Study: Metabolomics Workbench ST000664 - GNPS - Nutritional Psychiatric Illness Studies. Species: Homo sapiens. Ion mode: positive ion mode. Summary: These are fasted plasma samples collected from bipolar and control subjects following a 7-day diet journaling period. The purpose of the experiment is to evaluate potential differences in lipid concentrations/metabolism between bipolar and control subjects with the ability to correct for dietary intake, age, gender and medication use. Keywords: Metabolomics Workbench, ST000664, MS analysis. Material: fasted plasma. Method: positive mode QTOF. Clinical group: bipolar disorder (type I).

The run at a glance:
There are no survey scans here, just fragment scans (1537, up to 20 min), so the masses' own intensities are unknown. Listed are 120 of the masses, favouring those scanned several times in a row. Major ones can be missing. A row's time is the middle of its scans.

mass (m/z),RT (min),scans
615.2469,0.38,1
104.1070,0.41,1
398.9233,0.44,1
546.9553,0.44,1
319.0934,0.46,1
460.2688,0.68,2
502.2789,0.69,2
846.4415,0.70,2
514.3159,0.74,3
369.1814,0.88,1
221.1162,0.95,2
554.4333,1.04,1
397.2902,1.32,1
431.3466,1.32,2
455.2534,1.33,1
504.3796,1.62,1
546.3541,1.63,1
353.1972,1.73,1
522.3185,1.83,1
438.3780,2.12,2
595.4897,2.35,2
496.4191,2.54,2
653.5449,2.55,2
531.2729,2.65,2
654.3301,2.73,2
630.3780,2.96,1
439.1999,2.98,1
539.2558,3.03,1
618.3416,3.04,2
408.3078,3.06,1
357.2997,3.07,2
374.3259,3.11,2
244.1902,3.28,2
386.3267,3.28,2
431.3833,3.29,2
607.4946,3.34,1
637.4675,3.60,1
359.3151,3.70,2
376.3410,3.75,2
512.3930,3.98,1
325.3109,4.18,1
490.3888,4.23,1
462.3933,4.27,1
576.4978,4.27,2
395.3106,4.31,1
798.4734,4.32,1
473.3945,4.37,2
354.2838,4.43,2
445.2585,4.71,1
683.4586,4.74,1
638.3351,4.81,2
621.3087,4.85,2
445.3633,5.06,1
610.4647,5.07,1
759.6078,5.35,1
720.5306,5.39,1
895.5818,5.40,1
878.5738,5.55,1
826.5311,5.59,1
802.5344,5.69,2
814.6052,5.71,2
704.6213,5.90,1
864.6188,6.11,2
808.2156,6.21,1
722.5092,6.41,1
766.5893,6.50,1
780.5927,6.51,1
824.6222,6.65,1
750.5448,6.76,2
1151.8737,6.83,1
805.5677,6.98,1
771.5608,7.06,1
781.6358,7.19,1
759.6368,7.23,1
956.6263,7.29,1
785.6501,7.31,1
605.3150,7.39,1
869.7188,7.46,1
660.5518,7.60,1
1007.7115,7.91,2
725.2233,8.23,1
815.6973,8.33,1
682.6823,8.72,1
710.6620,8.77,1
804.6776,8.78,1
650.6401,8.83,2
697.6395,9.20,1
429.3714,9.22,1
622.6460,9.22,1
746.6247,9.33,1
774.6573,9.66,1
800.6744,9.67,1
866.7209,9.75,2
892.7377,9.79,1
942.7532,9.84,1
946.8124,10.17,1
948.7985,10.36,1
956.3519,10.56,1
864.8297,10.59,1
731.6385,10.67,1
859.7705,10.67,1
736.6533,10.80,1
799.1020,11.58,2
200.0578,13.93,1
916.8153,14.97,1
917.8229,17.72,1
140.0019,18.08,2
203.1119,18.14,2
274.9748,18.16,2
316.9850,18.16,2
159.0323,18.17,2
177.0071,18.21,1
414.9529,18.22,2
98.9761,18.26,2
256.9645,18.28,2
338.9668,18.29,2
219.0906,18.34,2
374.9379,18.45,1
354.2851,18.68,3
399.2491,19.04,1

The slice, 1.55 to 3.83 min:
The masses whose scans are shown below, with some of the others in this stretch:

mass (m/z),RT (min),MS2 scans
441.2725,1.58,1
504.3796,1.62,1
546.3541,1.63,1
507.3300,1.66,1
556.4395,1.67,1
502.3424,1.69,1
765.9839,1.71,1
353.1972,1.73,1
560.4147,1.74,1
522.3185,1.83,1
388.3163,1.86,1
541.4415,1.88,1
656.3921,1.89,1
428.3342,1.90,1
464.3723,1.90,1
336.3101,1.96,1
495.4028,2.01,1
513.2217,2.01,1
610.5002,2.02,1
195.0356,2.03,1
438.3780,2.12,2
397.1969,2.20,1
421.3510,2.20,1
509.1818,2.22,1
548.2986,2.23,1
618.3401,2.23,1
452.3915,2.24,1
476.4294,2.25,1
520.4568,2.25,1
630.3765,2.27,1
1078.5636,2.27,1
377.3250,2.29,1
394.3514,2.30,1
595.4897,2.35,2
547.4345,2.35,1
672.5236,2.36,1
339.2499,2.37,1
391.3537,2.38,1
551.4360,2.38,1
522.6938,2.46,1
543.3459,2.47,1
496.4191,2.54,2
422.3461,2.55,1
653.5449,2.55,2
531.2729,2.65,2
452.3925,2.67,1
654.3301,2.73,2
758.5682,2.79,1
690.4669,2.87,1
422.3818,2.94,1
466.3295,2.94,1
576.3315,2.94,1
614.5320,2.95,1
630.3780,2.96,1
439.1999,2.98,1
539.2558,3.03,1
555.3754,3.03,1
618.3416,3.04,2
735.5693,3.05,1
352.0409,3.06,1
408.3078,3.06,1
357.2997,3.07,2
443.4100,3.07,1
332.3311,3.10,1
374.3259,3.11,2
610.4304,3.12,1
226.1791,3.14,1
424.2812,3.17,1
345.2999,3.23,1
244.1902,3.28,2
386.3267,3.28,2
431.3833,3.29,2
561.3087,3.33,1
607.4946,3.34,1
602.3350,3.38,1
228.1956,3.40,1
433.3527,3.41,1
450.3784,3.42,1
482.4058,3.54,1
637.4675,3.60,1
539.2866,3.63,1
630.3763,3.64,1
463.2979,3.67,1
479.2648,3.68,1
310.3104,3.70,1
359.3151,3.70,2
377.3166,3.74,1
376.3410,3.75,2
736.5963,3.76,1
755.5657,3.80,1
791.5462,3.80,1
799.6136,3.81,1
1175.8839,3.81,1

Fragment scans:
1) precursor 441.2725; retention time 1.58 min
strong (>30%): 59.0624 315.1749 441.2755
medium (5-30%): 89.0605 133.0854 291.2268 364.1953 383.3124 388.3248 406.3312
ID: Low-mass fragments fit 89.0605 C4H9O2+. Possible markers: 89.0605 (polyethylene glycol unit).

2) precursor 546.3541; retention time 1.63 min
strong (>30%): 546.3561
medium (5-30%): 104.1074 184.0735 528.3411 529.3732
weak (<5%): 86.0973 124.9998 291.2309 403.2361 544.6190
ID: lysophosphatidylcholine; LPC 20:3; C28H52NO7P; [M+H]+.
Annotated peaks: 546.3561: C28H53NO7P+ precursor | 291.2309: C19H31O2+ | 184.0735: C5H15NO4P+ | 124.9998: C2H6O4P+ | 104.1074: C5H14NO+ | 86.0973: C5H12N+

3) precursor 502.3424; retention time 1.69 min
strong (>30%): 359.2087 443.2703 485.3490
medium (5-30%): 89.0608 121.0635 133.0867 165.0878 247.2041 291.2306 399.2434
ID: Mass differences fit C3H9N to 443.2703. Low-mass fragments fit 133.0867 C6H13O3+, 89.0608 C4H9O2+.

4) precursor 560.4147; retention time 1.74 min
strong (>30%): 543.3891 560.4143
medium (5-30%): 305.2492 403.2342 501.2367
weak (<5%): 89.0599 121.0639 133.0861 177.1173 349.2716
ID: Ion C30H58NO8+, likely [M+NH4]+ of C30H54O8; structure open. (p = 0.94).
Candidates for C30H54O8 [M+NH4]+, with the chance of each: CCCCCCCCCCc1ccc(OCCOCCOCCOCCOCCOCCOCCO)cc1 (in silico), p=11% | CCCCCCCC(C)(C)c1ccc(OCCOCCOCCOCCOCCOCCOCCO)cc1 (in silico), p=4% | none of these, p=85%
Annotated peaks: 560.4143: C30H58NO8+ precursor | 543.3891: C30H55O8+ (NH3 lost) | 403.2342: C20H35O8+ (C10H23N lost) | 305.2492: C20H33O2+

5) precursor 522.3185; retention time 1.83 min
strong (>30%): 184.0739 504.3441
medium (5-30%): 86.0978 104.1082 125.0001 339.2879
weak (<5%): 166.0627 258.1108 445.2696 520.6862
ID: Ion C25H49NO8P+, likely [M+H]+ of C25H48NO8P; structure open. (p = 0.86). Class: Glycerophospholipids.
Annotated peaks: 184.0739: C5H15NO4P+ | 125.0001: C2H6O4P+ | 104.1082: C5H14NO+

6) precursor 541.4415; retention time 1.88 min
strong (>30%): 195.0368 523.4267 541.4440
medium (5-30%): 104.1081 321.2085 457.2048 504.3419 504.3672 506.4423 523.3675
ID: Low-mass fragments fit 104.1081 C5H14NO+. Possible markers: 104.1081 (choline).

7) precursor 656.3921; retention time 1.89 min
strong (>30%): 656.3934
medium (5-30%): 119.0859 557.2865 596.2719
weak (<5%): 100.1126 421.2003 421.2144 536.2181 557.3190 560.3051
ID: Low-mass fragments fit 119.0859 C9H11+, 100.1126 C6H14N+.

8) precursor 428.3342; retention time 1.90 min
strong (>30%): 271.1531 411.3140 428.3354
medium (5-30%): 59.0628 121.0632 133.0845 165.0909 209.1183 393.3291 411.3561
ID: Tentative formulas, best first: C24H46NO5+ 0.34.

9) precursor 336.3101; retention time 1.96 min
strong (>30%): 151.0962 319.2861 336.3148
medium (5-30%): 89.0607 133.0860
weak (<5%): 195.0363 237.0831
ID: [M+NH4]+ of C18H38O4; probably Triethylene Glycol Monododecyl Ether, CCCCCCCCCCCCOCCOCCOCCO or a near isomer. (p = 0.80).
Annotated peaks: 336.3148: C18H42NO4+ precursor | 319.2861: C18H39O4+ (NH3 lost) | 151.0962: C6H15O4+ (C12H27N lost)

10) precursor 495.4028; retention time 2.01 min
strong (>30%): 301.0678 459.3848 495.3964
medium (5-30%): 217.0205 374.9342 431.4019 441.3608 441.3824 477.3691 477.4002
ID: Mass differences fit 2 H2O to 459.3848.

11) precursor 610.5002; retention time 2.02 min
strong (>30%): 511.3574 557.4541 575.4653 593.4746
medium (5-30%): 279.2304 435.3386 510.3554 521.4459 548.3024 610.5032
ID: Tentative composition C36H68NO6+. Another ion of the same compound would help confirm this.

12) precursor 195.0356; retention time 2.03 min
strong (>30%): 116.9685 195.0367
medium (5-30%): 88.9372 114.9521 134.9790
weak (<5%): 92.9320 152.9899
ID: Likely inorganic or metal-containing ion. (p = 0.80)

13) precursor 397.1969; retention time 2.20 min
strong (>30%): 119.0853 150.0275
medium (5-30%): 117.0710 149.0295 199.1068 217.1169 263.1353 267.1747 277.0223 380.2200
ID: Low-mass fragments fit 119.0853 C9H11+, 117.0710 C9H9+.

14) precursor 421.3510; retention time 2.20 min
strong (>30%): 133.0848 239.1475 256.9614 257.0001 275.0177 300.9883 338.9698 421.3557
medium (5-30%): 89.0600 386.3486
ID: Tentative composition C23H49O6+.

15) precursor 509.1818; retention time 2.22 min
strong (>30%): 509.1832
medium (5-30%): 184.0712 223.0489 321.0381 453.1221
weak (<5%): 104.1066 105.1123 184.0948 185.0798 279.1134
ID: Mass differences fit C4H8 to 453.1221, C12H20O10 to 185.0798. Low-mass fragments fit 104.1066 C5H14NO+. Possible markers: 104.1066 (choline).

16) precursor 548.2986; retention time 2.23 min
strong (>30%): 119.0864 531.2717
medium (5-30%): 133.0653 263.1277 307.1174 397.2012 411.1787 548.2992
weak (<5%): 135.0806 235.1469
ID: Ion C33H42NO6+, likely [M+NH4]+ of C33H38O6; structure open. (p = 0.90).
Annotated peaks: 548.2992: C33H42NO6+ precursor | 411.1787: C24H27O6+ (C9H15N lost) | 397.2012: C24H29O5+ (C9H13NO lost) | 307.1174: C16H19O6+ | 263.1277: C15H19O4+ | 133.0653: C9H9O+ | 119.0864: C9H11+

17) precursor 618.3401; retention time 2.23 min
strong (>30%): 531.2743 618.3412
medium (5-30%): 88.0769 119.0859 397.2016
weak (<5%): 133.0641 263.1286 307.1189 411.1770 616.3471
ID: Low-mass fragments fit 119.0859 C9H11+, 88.0769 C4H10NO+.

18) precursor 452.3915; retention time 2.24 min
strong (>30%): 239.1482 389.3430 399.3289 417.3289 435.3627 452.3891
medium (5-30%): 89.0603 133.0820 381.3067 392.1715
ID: Low-mass fragments fit 89.0603 C4H9O2+. Possible markers: 89.0603 (polyethylene glycol unit).

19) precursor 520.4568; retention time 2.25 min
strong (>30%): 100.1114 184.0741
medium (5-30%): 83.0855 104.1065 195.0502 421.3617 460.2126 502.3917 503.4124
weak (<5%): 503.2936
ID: Low-mass fragments fit 104.1065 C5H14NO+, 100.1114 C6H14N+, 83.0855 C6H11+.

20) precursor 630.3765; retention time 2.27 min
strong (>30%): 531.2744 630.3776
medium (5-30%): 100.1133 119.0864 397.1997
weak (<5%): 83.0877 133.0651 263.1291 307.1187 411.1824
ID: Low-mass fragments fit 119.0864 C9H11+, 100.1133 C6H14N+. Tentative formulas, best first: C32H57NO9P+ 0.23; C39H52NO6+ 0.19.

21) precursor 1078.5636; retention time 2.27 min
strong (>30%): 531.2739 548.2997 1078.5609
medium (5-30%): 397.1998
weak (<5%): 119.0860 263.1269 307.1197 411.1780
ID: Comes out with scan 16, and together they fit one molecule, C33H38O6, as [M+NH4]+ there and [2M+NH4]+ here. So this ion is probably C66H80NO12+.

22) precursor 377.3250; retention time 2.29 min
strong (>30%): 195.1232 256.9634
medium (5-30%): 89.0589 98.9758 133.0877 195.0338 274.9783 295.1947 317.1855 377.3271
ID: Tentative composition C21H45O5+.

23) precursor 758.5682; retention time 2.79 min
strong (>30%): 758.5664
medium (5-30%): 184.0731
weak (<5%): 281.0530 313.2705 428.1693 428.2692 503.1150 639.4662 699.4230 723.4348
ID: Lipid: PC 34:2 (C42H80NO8P, [M+H]+).
Annotated peaks: 758.5664: C42H81NO8P+ precursor | 184.0731: C5H15NO4P+

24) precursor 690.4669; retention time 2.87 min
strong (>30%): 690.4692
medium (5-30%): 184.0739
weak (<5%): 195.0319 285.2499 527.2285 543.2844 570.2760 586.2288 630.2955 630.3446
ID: Likely the lipid PS O-30:2 (C36H68NO9P, [M+H]+). (p = 0.72).
Annotated peaks: 690.4692: C36H69NO9P+ precursor | 184.0739: C5H15NO4P+

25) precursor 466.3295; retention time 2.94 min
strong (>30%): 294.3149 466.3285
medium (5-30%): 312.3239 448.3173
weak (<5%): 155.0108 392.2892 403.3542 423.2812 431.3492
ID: Ion C23H49NO6P+, likely [M+H]+ of C23H48NO6P; structure open. (p = 0.98). Class: Glycerophospholipids.
Annotated peaks: 466.3285: C23H49NO6P+ precursor | 448.3173: C23H47NO5P+ (H2O lost) | 294.3149: C20H40N+ (C3H9O6P lost) | 155.0108: C3H8O5P+

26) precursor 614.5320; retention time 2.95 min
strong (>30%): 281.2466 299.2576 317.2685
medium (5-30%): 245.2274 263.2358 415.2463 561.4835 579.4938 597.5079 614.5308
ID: Ion C36H72NO6+, likely [M+NH4]+ of C36H68O6; structure open. (p = 0.90).
Annotated peaks: 614.5308: C36H72NO6+ precursor | 597.5079: C36H69O6+ (NH3 lost) | 317.2685: C18H37O4+ | 299.2576: C18H35O3+ | 281.2466: C18H33O2+ | 245.2274: C18H29+

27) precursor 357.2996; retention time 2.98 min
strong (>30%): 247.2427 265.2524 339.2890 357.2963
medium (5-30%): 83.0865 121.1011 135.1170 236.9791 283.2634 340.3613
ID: [M+H]+ of C21H40O4. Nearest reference: MG 18:1; the fit is partial. Double-bond position and branching are not determined. Belongs to monoacylglycerol.
Annotated peaks: 339.2890: C21H39O3+ (H2O lost) | 283.2634: C18H35O2+ (C3H6O2 lost) | 265.2524: C18H33O+ (C3H8O3 lost) | 247.2427: C18H31+ | 135.1170: C10H15+ | 121.1011: C9H13+ | 83.0865: C6H11+

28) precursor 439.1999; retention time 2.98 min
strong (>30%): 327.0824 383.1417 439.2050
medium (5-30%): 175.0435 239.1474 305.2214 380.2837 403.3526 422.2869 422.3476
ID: Tentative composition C26H32O4P+.

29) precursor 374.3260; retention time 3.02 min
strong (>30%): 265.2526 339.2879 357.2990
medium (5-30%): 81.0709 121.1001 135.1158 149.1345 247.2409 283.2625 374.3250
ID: Comes out with scan 27, and the two masses fit one molecule, C21H40O4, as [M+H]+ there and [M+NH4]+ here. Lipid MG 18:1 (C21H40O4, [M+NH4]+); chains and positions are not fixed. (p = 0.91).
Annotated peaks: 374.3250: C21H44NO4+ precursor | 357.2990: C21H41O4+ (NH3 lost) | 283.2625: C18H35O2+ (C3H9NO2 lost) | 265.2526: C18H33O+ | 81.0709: C6H9+

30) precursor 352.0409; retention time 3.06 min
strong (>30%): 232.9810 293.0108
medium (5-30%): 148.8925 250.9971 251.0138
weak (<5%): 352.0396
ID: Tentative composition C14H14N3O4S2+. (p = 0.51).
Candidates for C14H13N3O4S2 [M+H]+, with the chance of each: Meloxicam, Cc1cnc(NC(=O)C2=C(O)c3ccccc3S(=O)(=O)N2C)s1, p=27% | none of these, p=73%
Annotated peaks: 352.0396: C14H14N3O4S2+ precursor | 251.0138: C10H7N2O4S+ (C4H7NS lost) | 232.9810: C7H7NO4S2+•

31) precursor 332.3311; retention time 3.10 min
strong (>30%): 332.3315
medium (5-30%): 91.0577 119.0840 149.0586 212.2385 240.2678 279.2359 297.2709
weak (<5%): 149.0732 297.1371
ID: [M]+ of C23H42N; a weak lead is Benzyl-dimethyl-tetradecylammonium, CCCCCCCCCCCCCC[N+](C)(C)Cc1ccccc1 or something close to it.

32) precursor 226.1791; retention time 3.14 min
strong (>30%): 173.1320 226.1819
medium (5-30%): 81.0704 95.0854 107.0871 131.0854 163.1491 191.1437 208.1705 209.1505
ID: The ion is C13H24NO2+. (p = 1.00).
Annotated peaks: 226.1819: C13H24NO2+ precursor | 208.1705: C13H22NO+ (H2O lost) | 191.1437: C13H19O+ (H2O + NH3 lost) | 173.1320: C13H17+ (2 H2O + NH3 lost) | 163.1491: C12H19+ (CH5NO2 lost) | 131.0854: C10H11+ | 95.0854: C7H11+ (C6H13NO2 lost) | 81.0704: C6H9+ (C7H15NO2 lost)

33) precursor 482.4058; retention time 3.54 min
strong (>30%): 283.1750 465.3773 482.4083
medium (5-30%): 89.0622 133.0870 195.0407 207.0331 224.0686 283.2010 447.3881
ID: Ion C25H56NO7+, likely [M+NH4]+ of C25H52O7; structure open. (p = 0.92). Class: Organooxygen compounds.
Candidates for C25H52O7 [M+NH4]+, with the chance of each: CCCCCCCCCCCCCOCCOCCOCCOCCOCCOCCO, p=20% | CCCCCCCCCCCC(C)OCCOCCOCCOCCOCCOCCO (in silico), p=5% | none of these, p=75%
Annotated peaks: 482.4083: C25H56NO7+ precursor | 465.3773: C25H53O7+ (NH3 lost) | 283.1750: C12H27O7+ (C13H29N lost)

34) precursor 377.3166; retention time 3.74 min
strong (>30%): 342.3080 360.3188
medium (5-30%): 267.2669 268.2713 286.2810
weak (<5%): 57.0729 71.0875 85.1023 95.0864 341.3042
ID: Tentative formulas, best first: C21H46O3P+ 0.63. Top candidate: [M+H]+ of C21H45O3P.

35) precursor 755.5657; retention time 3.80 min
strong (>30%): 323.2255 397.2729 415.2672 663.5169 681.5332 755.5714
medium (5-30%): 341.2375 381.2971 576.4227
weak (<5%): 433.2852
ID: Tentative formulas, best first: C42H80N2O7P+ 0.16.

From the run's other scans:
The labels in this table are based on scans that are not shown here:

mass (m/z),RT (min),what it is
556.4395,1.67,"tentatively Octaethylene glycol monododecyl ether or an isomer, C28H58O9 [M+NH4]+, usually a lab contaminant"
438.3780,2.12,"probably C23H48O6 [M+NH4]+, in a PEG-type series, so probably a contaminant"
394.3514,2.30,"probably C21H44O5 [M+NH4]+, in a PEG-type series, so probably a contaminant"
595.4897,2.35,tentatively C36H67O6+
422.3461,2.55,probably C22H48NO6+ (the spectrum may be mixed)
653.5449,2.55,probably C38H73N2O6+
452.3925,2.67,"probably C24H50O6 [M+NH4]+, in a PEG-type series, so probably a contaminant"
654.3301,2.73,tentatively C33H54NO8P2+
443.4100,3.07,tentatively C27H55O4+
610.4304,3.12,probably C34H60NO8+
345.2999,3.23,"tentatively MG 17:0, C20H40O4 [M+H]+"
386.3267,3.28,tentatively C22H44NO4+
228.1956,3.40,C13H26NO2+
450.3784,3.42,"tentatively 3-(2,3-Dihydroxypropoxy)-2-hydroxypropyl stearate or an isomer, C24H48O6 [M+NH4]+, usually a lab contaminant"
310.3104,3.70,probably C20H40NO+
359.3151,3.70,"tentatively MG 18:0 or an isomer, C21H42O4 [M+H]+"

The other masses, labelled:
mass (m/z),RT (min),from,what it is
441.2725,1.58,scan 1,unknown
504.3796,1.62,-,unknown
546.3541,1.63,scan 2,"LPC 20:3, C28H52NO7P [M+H]+"
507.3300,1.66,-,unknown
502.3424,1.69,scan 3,unknown
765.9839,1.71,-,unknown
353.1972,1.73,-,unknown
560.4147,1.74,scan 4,probably C30H54O8 [M+NH4]+
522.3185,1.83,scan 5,probably C25H48NO8P [M+H]+
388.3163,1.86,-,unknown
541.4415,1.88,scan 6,unknown
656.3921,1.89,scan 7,unknown
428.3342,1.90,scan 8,unknown
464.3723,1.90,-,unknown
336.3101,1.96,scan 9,"likely Triethylene Glycol Monododecyl Ether or an isomer, C18H38O4 [M+NH4]+, usually a lab contaminant"
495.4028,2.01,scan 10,unknown
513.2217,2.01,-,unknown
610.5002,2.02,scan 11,tentatively C36H68NO6+
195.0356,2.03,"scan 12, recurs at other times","probably an inorganic or metal-containing ion (perhaps background, or a peak's tail)"
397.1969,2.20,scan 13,unknown
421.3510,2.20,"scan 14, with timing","probably [M+H]+ of the molecule that gives 438.3780 (C23H48O6), in a PEG-type series, so probably a contaminant"
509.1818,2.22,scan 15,unknown
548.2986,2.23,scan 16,probably C33H38O6 [M+NH4]+
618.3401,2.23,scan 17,unknown
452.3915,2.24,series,"likely a PEG-type polymer or detergent, in a series 44.026 Da apart in neutral mass"
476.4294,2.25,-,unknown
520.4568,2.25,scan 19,unknown
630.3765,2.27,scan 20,unknown
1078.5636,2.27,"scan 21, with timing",probably [2M+NH4]+ of the molecule that gives 548.2986 (C33H38O6)
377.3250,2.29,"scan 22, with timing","probably [M+H]+ of the molecule that gives 394.3514 (C21H44O5), in a PEG-type series, so probably a contaminant"
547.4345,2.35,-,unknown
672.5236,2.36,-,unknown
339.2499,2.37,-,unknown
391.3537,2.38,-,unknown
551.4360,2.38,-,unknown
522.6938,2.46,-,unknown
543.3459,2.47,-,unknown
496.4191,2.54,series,"likely a PEG-type polymer or detergent, in a series 44.026 Da apart in neutral mass"
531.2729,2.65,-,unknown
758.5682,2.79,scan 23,"PC 34:2, C42H80NO8P [M+H]+"
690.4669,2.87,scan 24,"likely PS O-30:2, C36H68NO9P [M+H]+"
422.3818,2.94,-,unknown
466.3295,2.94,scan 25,probably C23H48NO6P [M+H]+
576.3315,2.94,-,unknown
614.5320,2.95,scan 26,probably C36H68O6 [M+NH4]+
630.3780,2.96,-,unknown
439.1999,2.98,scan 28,tentatively C26H32O4P+
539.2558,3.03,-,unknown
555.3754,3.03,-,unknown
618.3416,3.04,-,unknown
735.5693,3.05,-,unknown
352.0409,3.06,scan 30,tentatively C14H14N3O4S2+
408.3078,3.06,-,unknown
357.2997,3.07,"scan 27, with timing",probably [M+H]+ of the molecule that gives 374.3259 (MG 18:1)
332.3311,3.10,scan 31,"tentatively Benzyl-dimethyl-tetradecylammonium or an isomer, C23H42N [M]+, usually a lab contaminant"
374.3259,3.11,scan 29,"MG 18:1, C21H40O4 [M+NH4]+"
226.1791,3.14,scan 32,C13H24NO2+
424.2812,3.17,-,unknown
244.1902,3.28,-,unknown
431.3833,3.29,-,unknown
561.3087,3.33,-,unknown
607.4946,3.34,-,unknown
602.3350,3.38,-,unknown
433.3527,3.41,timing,"probably [M+H]+ of the molecule that gives 450.3784 (C24H48O6), usually a lab contaminant"
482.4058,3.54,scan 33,probably C25H52O7 [M+NH4]+
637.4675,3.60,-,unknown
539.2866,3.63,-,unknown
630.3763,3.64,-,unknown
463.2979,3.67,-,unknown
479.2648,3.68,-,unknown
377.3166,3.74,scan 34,unknown
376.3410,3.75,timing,probably [M+NH4]+ of the molecule that gives 359.3151 (tentatively MG 18:0 or an isomer)
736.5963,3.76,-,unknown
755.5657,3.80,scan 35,unknown
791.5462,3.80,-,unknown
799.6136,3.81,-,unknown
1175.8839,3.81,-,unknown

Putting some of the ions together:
- At 2.12 min, 2 masses probably come from one molecule, C23H48O6, in a PEG-type series, so probably a contaminant: 438.3780 [M+NH4]+ and 421.3510 [M+H]+.
- At 2.23 min, 2 masses probably come from one molecule, C33H38O6: 548.2986 [M+NH4]+ and 1078.5636 [2M+NH4]+.
- At 2.30 min, 2 masses probably come from one molecule, C21H44O5, in a PEG-type series, so probably a contaminant: 394.3514 [M+NH4]+ and 377.3250 [M+H]+.
- At 3.11 min, 2 masses probably come from one molecule, MG 18:1 (C21H40O4): 374.3259 [M+NH4]+ and 357.2997 [M+H]+.
- At 3.42 min, 2 masses probably come from one molecule, tentatively 3-(2,3-Dihydroxypropoxy)-2-hydroxypropyl stearate or an isomer (C24H48O6), usually a lab contaminant: 450.3784 [M+NH4]+ and 433.3527 [M+H]+.
- At 3.70 min, 2 masses probably come from one molecule, tentatively MG 18:0 or an isomer (C21H42O4): 359.3151 [M+H]+ and 376.3410 [M+NH4]+.